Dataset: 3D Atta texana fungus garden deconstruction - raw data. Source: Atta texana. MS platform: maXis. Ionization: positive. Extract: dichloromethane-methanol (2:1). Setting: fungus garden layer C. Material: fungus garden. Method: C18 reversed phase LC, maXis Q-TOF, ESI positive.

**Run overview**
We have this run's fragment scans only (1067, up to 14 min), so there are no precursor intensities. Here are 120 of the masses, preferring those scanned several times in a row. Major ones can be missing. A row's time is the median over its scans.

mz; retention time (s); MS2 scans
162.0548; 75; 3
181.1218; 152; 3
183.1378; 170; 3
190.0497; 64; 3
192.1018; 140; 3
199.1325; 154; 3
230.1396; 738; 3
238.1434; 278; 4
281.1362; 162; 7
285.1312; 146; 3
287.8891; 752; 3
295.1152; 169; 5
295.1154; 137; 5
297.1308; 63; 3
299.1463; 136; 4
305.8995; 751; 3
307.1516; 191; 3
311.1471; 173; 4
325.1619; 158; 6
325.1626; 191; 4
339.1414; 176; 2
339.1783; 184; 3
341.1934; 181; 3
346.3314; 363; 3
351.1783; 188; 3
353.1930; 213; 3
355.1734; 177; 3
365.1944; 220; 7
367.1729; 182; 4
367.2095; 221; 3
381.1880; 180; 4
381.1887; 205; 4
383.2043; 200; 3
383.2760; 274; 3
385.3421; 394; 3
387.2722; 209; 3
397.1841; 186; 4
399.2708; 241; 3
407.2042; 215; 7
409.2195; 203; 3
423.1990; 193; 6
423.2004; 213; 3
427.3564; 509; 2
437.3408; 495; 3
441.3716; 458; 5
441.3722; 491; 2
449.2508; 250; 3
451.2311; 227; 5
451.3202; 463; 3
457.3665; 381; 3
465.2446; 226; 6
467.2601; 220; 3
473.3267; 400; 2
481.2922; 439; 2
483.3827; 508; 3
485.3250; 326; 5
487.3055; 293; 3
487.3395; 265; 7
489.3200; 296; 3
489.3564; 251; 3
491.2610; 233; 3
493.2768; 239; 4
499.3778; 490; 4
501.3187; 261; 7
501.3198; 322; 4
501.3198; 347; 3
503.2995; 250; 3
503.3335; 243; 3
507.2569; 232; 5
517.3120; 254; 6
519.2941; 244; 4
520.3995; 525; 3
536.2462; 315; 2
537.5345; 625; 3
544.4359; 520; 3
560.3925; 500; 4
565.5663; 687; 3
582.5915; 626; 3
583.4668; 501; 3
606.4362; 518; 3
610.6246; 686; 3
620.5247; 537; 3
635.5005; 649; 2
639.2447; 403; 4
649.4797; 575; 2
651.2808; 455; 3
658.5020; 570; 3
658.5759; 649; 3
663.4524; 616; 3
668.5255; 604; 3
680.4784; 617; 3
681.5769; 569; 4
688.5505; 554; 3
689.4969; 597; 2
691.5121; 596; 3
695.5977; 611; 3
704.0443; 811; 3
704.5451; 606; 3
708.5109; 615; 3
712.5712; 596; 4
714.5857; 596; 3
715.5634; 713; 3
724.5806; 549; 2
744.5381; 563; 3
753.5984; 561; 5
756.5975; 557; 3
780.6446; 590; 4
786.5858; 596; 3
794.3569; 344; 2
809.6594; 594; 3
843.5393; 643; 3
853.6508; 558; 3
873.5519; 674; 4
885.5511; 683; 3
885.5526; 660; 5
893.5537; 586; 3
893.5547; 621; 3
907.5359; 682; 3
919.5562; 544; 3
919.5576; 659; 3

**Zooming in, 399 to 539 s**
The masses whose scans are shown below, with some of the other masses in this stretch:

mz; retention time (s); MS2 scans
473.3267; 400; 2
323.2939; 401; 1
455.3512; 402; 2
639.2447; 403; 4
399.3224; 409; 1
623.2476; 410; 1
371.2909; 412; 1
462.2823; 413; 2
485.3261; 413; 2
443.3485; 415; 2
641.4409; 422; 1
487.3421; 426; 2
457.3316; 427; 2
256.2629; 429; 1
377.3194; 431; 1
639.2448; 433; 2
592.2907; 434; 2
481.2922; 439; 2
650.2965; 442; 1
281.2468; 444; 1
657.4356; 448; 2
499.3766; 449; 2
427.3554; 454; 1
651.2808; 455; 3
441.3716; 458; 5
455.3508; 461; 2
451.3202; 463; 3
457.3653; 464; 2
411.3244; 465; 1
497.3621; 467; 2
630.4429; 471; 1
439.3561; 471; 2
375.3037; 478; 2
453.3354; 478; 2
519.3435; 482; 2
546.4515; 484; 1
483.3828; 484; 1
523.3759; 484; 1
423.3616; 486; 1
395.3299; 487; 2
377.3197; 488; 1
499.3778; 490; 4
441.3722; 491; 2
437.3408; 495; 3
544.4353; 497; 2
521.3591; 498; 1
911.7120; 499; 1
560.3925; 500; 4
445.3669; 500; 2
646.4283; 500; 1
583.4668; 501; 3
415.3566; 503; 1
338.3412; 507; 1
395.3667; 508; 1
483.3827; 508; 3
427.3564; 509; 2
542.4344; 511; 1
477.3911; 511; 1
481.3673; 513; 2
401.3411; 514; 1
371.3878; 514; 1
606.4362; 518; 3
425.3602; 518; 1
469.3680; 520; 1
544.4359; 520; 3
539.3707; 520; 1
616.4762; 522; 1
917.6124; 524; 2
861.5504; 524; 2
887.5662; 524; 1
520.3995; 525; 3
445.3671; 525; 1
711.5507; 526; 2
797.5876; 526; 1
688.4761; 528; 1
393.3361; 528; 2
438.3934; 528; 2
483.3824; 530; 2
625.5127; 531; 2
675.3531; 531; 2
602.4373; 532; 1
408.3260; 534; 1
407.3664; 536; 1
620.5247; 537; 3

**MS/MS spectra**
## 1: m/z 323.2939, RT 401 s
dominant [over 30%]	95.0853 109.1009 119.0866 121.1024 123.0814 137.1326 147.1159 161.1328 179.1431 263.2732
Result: Ion formula C21H39O2+; adduct and structure open.
Fragment ions: m/z 95.0853 C7H11+ | m/z 109.1009 C8H13+ | m/z 137.1326 C10H17+ | m/z 147.1159 C11H15+ | m/z 161.1328 C12H17+ | m/z 179.1431 C12H19O+ | m/z 263.2732 C19H35+ (loss of C2H4O2)

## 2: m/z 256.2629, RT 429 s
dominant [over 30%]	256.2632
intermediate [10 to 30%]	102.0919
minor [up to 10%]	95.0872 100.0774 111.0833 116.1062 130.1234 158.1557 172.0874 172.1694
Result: Likely formula C16H33NO ([M+H]+, ion C16H34NO+).
Fragment ions: m/z 102.0919 C5H12NO+ | m/z 116.1062 C6H14NO+ | m/z 130.1234 C7H16NO+ | m/z 172.1694 C10H22NO+ (loss of C6H12) | m/z 256.2632 C16H34NO+ precursor
Ranked candidates for C16H33NO [M+H]+: N,N-dimethyltetradecanamide, CCCCCCCCCCCCCC(=O)N(C)C, p=0.35 | not listed, p=0.65

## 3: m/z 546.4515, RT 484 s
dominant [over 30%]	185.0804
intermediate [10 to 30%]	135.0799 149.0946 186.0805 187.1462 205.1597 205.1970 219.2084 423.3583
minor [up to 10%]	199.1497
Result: Ion formula probably C34H60NO4+. A better scan would help confirm this.
Fragment ions: m/z 135.0799 C9H11O+ | m/z 185.0804 C9H13O4+

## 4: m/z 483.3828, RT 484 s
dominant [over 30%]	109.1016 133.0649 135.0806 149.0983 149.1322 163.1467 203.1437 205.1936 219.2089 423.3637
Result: Likely formula C32H50O3 ([M+H]+, ion C32H51O3+).

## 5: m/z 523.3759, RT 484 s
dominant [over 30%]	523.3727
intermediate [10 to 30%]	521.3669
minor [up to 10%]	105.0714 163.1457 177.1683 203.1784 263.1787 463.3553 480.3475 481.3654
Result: Ion formula probably C32H52NaO4+. A better scan would help confirm this.

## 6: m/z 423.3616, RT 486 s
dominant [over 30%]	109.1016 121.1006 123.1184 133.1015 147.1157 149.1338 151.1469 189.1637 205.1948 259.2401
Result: Ion formula C30H47O+; adduct and structure open.

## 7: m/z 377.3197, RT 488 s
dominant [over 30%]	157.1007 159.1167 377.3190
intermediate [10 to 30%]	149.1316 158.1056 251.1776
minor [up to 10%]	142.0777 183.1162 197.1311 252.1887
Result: Ion formula probably C28H41+.
Fragment ions: m/z 149.1316 C11H17+ | m/z 157.1007 C12H13+ | m/z 159.1167 C12H15+ | m/z 183.1162 C14H15+ | m/z 377.3190 C28H41+ precursor

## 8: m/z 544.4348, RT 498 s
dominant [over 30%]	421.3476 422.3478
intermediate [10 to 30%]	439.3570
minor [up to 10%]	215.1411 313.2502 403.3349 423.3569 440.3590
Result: Likely formula C34H54O4 ([M+NH4]+, ion C34H58NO4+). Some main peaks are unassigned, so the spectrum may be mixed.

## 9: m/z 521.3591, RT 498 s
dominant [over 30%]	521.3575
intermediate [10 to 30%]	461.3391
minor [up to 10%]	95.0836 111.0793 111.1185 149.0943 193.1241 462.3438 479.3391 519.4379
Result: Ion formula probably C32H50NaO4+.

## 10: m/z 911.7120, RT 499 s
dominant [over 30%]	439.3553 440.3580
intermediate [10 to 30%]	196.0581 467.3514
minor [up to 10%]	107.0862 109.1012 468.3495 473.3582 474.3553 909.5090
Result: Ion formula probably C60H95O6+.
Fragment ions: m/z 107.0862 C8H11+ | m/z 109.1012 C8H13+ | m/z 439.3553 C30H47O2+ | m/z 467.3514 C31H47O3+

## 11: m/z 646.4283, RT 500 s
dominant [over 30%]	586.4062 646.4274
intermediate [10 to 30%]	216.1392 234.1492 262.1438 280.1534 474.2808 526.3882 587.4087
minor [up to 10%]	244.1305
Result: Likely formula C35H61NO8 ([M+Na]+, ion C35H61NNaO8+).
Fragment ions: m/z 216.1392 C14H18NO+ | m/z 234.1492 C14H20NO2+ | m/z 244.1305 C13H19NNaO2+ | m/z 262.1438 C15H20NO3+ | m/z 280.1534 C15H22NO4+ | m/z 474.2808 C25H41NNaO6+ | m/z 586.4062 C33H57NNaO6+ (loss of C2H4O2) | m/z 646.4274 C35H61NNaO8+ precursor

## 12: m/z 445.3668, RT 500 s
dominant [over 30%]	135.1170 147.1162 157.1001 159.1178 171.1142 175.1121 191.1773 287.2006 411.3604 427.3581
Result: Ion formula C29H49O3+; adduct and structure open.
Fragment ions: m/z 135.1170 C10H15+ | m/z 147.1162 C11H15+ | m/z 157.1001 C12H13+ | m/z 175.1121 C12H15O+ | m/z 287.2006 C19H27O2+ | m/z 427.3581 C29H47O2+ (loss of H2O)

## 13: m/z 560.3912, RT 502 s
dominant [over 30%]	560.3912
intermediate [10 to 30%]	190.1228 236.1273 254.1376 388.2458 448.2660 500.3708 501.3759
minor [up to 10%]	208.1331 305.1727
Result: Likely formula C31H55NO6 ([M+Na]+, ion C31H55NNaO6+).
Fragment ions: m/z 190.1228 C12H16NO+ | m/z 208.1331 C12H18NO2+ | m/z 236.1273 C13H18NO3+ | m/z 254.1376 C13H20NO4+ | m/z 305.1727 C16H26NaO4+ | m/z 388.2458 C21H35NNaO4+ | m/z 448.2660 C23H39NNaO6+ | m/z 500.3708 C29H51NNaO4+ (loss of C2H4O2) | m/z 560.3912 C31H55NNaO6+ precursor

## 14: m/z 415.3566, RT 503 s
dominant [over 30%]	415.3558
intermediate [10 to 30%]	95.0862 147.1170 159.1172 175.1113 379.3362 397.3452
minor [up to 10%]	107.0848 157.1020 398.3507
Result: Likely formula C28H46O2 ([M+H]+, ion C28H47O2+). Class: Steroids and steroid derivatives.
Fragment ions: m/z 95.0862 C7H11+ | m/z 107.0848 C8H11+ | m/z 147.1170 C11H15+ | m/z 157.1020 C12H13+ | m/z 159.1172 C12H15+ | m/z 175.1113 C12H15O+ | m/z 379.3362 C28H43+ (loss of 2 H2O) | m/z 397.3452 C28H45O+ (loss of H2O) | m/z 415.3558 C28H47O2+ precursor
Ranked candidates for C28H46O2 [M+H]+: CC(C)C(C)CCC(C)C1CCC2C3C(C=O)=C4CC(O)CCC4(C)C3CCC12C, p=0.17 | 7-Ketocampesterol, CC(C)C(C)CCC(C)C1CCC2C3C(=O)C=C4CC(O)CCC4(C)C3CCC12C, p=0.12 | CCC(CCCC1CCC2C3C(=O)C=C4CC(O)CCC4(C)C3CCC12C)C(C)C, p=0.03 | not listed, p=0.68

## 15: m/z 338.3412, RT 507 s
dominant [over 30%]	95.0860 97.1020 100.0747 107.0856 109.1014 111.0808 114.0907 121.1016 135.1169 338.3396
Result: Tentatively the lipid FA 22:1 amide (C22H43NO, [M+H]+).
Fragment ions: m/z 95.0860 C7H11+ | m/z 97.1020 C7H13+ | m/z 100.0747 C5H10NO+ | m/z 107.0856 C8H11+ | m/z 109.1014 C8H13+ | m/z 111.0808 C7H11O+ | m/z 114.0907 C6H12NO+ | m/z 121.1016 C9H13+ | m/z 135.1169 C10H15+ | m/z 338.3396 C22H44NO+ precursor

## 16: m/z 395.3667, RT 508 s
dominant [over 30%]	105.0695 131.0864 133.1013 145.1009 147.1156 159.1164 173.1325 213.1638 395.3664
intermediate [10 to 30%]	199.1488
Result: Ion formula probably C29H47+. Class: Steroids and steroid derivatives.
Fragment ions: m/z 105.0695 C8H9+ | m/z 131.0864 C10H11+ | m/z 133.1013 C10H13+ | m/z 145.1009 C11H13+ | m/z 159.1164 C12H15+ | m/z 173.1325 C13H17+ | m/z 199.1488 C15H19+ | m/z 213.1638 C16H21+ | m/z 395.3664 C29H47+ precursor
Ranked candidates: Ikshusterol, CCC(CCC(C)C1CCC2C3C(O)C=C4CC(O)CCC4(C)C3CCC12C)C(C)C as [M+H-2H2O]+, p=0.19 | Stigmast-4-ene-3,6-diol, CCC(CCC(C)C1CCC2C3CC(O)C4=CC(O)CCC4(C)C3CCC12C)C(C)C as [M+H-2H2O]+, p=0.04 | CCC(CCC(C)C1CCC2C3C=CC4=CC=CCC4(C)C3CCC12C)C(C)C as [M+H]+, p=0.04 | not listed, p=0.73

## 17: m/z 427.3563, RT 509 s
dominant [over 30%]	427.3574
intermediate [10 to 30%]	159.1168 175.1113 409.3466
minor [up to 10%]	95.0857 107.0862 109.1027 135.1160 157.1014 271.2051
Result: Likely formula C29H46O2 ([M+H]+, ion C29H47O2+). Class: Steroids and steroid derivatives.
Fragment ions: m/z 95.0857 C7H11+ | m/z 107.0862 C8H11+ | m/z 135.1160 C10H15+ | m/z 157.1014 C12H13+ | m/z 159.1168 C12H15+ | m/z 175.1113 C12H15O+ | m/z 271.2051 C19H27O+ | m/z 409.3466 C29H45O+ (loss of H2O) | m/z 427.3574 C29H47O2+ precursor

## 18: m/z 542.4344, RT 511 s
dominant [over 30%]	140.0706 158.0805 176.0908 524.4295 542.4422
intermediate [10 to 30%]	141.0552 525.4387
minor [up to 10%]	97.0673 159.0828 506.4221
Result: Fragments with one fitting formula: 141.0552 C7H9O3+, 140.0706 C7H10NO2+. No formula scored well. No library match.

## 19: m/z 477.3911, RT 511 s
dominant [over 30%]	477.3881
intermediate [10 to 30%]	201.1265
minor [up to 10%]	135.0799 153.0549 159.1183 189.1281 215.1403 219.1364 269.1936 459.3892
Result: Fragments with one fitting formula: 153.0549 C8H9O3+. No formula scored well. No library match.

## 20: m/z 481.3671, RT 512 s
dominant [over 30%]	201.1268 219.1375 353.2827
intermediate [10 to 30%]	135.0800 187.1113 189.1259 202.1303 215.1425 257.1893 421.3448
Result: Ion formula probably C32H49O3+.
Fragment ions: m/z 135.0800 C9H11O+ | m/z 187.1113 C13H15O+ | m/z 201.1268 C14H17O+ | m/z 215.1425 C15H19O+ | m/z 219.1375 C14H19O2+ | m/z 257.1893 C18H25O+ | m/z 353.2827 C25H37O+ | m/z 421.3448 C30H45O+ (loss of C2H4O2)

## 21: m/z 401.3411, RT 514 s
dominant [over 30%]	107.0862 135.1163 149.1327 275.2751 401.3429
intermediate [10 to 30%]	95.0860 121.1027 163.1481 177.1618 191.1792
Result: Likely formula C27H44O2 ([M+H]+, ion C27H45O2+).
Fragment ions: m/z 95.0860 C7H11+ | m/z 107.0862 C8H11+ | m/z 135.1163 C10H15+ | m/z 149.1327 C11H17+ | m/z 163.1481 C12H19+ | m/z 191.1792 C14H23+ | m/z 401.3429 C27H45O2+ precursor

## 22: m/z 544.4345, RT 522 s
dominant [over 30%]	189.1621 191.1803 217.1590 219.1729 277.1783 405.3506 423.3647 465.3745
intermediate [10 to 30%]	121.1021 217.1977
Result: Ion formula probably C34H58NO4+. A better scan would help confirm this.

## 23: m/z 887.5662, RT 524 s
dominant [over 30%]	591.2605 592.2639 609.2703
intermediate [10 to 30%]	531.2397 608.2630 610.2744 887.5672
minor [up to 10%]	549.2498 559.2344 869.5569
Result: Ion formula probably C55H75N4O6+. This spectrum alone may not be enough to confirm it.
Fragment ions: m/z 531.2397 C33H31N4O3+ | m/z 549.2498 C33H33N4O4+ | m/z 559.2344 C34H31N4O4+ | m/z 591.2605 C35H35N4O5+ | m/z 608.2630 C35H36N4O6+• | m/z 609.2703 C35H37N4O6+ | m/z 869.5569 C55H73N4O5+ (loss of H2O) | m/z 887.5672 C55H75N4O6+ precursor
Ranked candidates for C55H74N4O6 [M+H]+: Bacteriochlorophyll B, CC=C1c2cc3[nH]c4c(c3C)C(=O)C(C(=O)OC)c4c3nc(cc4[nH]c(cc(n2)C1C)c(C(C)=O)c4C)C(C)C3CCC(=O)OCC=C(C)CCCC(C)CCCC(C)CCCC(C)C, p=0.12 | C=Cc1c2[nH]c(c1C)C=C1NC(=C3c4[nH]c(c(C)c4C(=O)C3C(=O)OC)C=c3[nH]c(c(C=O)c3CC)=C2)C(CCC(=O)OCC=C(C)CCCC(C)CCCC(C)CCCC(C)C)C1C, p=0.04 | not listed, p=0.84

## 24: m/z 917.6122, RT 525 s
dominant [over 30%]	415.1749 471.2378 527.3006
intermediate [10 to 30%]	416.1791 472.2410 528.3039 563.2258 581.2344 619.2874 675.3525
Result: Tentatively CC(C)(C)c1cc(CCC(=O)OCC(CO)(COC(=O)CCc2cc(C(C)(C)C)c(O)c(C(C)(C)C)c2)COC(=O)CCc2cc(C(C)(C)C)c(O)c(C(C)(C)C)c2)cc(C(C)(C)C)c1O (C56H84O10, [M+H]+). A better scan would help confirm this.
Fragment ions: m/z 415.1749 C23H27O7+ | m/z 471.2378 C27H35O7+ | m/z 527.3006 C31H43O7+ | m/z 563.2258 C32H35O9+ | m/z 619.2874 C36H43O9+ | m/z 675.3525 C40H51O9+
Ranked candidates for C56H84O10 [M+H]+: CC(C)(C)c1cc(CCC(=O)OCC(CO)(COC(=O)CCc2cc(C(C)(C)C)c(O)c(C(C)(C)C)c2)COC(=O)CCc2cc(C(C)(C)C)c(O)c(C(C)(C)C)c2)cc(C(C)(C)C)c1O, p=0.60 | not listed, p=0.40

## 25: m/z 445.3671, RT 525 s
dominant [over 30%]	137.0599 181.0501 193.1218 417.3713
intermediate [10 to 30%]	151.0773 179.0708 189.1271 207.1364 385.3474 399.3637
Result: Ion formula probably C29H49O3+.
Fragment ions: m/z 137.0599 C8H9O2+ | m/z 179.0708 C10H11O3+ | m/z 189.1271 C13H17O+ | m/z 193.1218 C12H17O2+ | m/z 385.3474 C27H45O+ (loss of C2H4O2) | m/z 399.3637 C28H47O+ (loss of CH2O2) | m/z 417.3713 C28H49O2+ (loss of CO)

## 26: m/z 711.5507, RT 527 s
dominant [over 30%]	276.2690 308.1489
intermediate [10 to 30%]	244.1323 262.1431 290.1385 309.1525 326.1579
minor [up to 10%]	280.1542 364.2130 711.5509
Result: Candidate ion formulas, none certain: C40H75N2O8+, score 0.52. Assuming C40H75N2O8+: assigned product ions: 364.2130 C20H30NO5+, 326.1579 C16H24NO6+, 308.1489 C16H22NO5+, 290.1385 C16H20NO4+, 280.1542 C15H22NO4+, 276.2690 C19H34N+, 262.1431 C15H20NO3+, 244.1323 C15H18NO2+. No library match.

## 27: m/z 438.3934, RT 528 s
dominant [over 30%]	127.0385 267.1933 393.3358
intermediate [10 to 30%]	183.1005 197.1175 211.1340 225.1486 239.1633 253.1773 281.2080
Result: Neutral losses: C2H7N to 393.3358. No formula scored well. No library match.

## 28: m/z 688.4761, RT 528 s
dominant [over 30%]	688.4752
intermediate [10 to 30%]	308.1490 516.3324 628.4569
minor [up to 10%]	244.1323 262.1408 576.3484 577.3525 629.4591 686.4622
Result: Neutral losses: C2H4O2 to 628.4569. No formula scored well. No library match.

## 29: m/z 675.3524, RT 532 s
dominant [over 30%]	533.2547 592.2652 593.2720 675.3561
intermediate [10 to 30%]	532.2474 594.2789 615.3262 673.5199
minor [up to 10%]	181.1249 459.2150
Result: Ion formula probably C41H47N4O5+.
Fragment ions: m/z 532.2474 C35H34NO4+ | m/z 533.2547 C33H33N4O3+ | m/z 592.2652 C35H36N4O5+• | m/z 675.3561 C41H47N4O5+ precursor

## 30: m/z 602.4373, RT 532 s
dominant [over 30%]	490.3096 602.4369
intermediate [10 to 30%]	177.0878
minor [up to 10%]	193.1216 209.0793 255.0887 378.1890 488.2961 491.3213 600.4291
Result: Ion formula probably C34H61NNaO6+. A better scan would help confirm this.

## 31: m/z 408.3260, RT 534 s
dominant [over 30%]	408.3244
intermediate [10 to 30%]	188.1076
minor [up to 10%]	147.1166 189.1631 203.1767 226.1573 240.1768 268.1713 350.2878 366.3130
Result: Ion formula probably C28H42NO+.

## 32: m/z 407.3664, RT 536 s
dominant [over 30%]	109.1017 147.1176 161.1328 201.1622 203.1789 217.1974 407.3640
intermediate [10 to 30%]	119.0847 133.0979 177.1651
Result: Ion formula C30H47+; adduct and structure open. A better scan would help confirm this.
Fragment ions: m/z 109.1017 C8H13+ | m/z 119.0847 C9H11+ | m/z 147.1176 C11H15+ | m/z 161.1328 C12H17+ | m/z 203.1789 C15H23+ | m/z 407.3640 C30H47+ precursor
Ranked candidates for C30H50O2 [M+H-2H2O]+: Betulin, C=C(C)C1CCC2(CO)CCC3(C)C(CCC4C5(C)CCC(O)C(C)(C)C5CCC43C)C12, p=0.14 | Arnidiol, C=C1CCC2(C)C(O)CC3(C)C(CCC4C5(C)CCC(O)C(C)(C)C5CCC43C)C2C1C, p=0.07 | 3-epi-glochidiol, C=C(C)C1CCC2(C)CCC3(C)C(CCC4C5(C)C(O)CC(O)C(C)(C)C5CCC43C)C12, p=0.04 | 16alpha-hydroxy-beta-amyrin, CC1(C)CCC2(C)C(O)CC3(C)C(=CCC4C5(C)CCC(O)C(C)(C)C5CCC43C)C2C1, p=0.03 | not listed, p=0.72

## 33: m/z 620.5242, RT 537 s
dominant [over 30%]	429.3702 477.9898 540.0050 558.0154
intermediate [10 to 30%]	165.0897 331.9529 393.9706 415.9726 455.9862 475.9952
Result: Ion formula probably C38H70NO5+. Some main peaks are unassigned, so the spectrum may be mixed.

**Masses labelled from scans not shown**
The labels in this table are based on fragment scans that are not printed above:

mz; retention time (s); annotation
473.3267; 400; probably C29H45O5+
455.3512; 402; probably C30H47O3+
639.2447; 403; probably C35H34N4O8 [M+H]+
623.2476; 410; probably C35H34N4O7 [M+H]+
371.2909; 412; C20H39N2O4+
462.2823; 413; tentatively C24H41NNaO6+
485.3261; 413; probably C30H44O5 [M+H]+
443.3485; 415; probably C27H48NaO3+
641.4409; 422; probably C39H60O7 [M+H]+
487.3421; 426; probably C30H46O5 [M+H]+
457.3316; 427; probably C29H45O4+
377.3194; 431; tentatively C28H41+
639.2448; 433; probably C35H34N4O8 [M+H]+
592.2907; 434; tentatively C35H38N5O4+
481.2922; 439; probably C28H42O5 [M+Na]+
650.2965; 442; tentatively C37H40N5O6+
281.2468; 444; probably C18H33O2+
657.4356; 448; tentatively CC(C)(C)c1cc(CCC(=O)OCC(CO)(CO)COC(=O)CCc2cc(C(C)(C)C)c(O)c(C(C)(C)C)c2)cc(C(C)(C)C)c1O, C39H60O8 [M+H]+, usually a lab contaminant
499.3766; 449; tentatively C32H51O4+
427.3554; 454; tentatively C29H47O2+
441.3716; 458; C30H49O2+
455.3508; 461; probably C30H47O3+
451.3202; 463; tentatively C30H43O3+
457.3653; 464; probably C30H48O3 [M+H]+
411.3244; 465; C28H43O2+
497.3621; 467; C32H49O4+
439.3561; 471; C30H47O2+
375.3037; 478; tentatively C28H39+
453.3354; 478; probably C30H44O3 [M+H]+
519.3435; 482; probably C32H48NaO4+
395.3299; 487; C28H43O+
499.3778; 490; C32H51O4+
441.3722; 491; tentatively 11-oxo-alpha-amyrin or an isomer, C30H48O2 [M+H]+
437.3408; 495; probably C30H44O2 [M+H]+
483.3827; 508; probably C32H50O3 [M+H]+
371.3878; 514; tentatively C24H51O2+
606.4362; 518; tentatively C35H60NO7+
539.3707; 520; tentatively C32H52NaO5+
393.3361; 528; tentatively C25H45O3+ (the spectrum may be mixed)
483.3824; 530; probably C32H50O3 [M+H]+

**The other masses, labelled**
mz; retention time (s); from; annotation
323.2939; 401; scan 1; C21H39O2+
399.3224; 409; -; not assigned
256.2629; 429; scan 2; probably C16H33NO [M+H]+
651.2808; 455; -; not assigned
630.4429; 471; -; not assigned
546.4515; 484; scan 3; tentatively C34H60NO4+
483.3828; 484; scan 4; probably C32H50O3 [M+H]+
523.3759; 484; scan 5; tentatively C32H52NaO4+
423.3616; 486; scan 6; probably C30H47O+
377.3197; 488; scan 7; tentatively C28H41+
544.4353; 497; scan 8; probably C34H54O4 [M+NH4]+ (the spectrum may be mixed)
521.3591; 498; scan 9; tentatively C32H50NaO4+
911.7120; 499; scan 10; tentatively C60H95O6+
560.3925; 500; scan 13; probably C31H55NO6 [M+Na]+
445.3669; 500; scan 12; C29H49O3+
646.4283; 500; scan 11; probably C35H61NO8 [M+Na]+
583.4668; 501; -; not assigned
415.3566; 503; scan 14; probably C28H46O2 [M+H]+
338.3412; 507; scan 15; tentatively FA 22:1 amide, C22H43NO [M+H]+, usually a lab contaminant
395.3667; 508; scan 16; tentatively C29H47+
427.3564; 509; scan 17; probably C29H46O2 [M+H]+
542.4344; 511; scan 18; not assigned
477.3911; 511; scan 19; not assigned
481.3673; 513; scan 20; tentatively C32H49O3+
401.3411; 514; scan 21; probably C27H44O2 [M+H]+
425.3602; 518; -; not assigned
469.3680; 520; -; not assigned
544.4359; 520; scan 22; tentatively C34H58NO4+
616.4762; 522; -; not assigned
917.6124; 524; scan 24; tentatively CC(C)(C)c1cc(CCC(=O)OCC(CO)(COC(=O)CCc2cc(C(C)(C)C)c(O)c(C(C)(C)C)c2)COC(=O)CCc2cc(C(C)(C)C)c(O)c(C(C)(C)C)c2)cc(C(C)(C)C)c1O, C56H84O10 [M+H]+, usually a lab contaminant
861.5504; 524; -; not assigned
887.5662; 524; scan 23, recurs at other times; tentatively C55H75N4O6+ (perhaps background, or a peak's tail)
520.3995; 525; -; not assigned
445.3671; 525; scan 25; tentatively C29H49O3+
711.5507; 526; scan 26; not assigned
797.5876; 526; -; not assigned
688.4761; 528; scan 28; not assigned
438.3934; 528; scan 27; not assigned
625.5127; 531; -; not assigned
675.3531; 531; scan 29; tentatively C41H47N4O5+
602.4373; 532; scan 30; tentatively C34H61NNaO6+
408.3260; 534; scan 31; tentatively C28H42NO+
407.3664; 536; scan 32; probably C30H47+
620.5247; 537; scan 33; tentatively C38H70NO5+ (the spectrum may be mixed)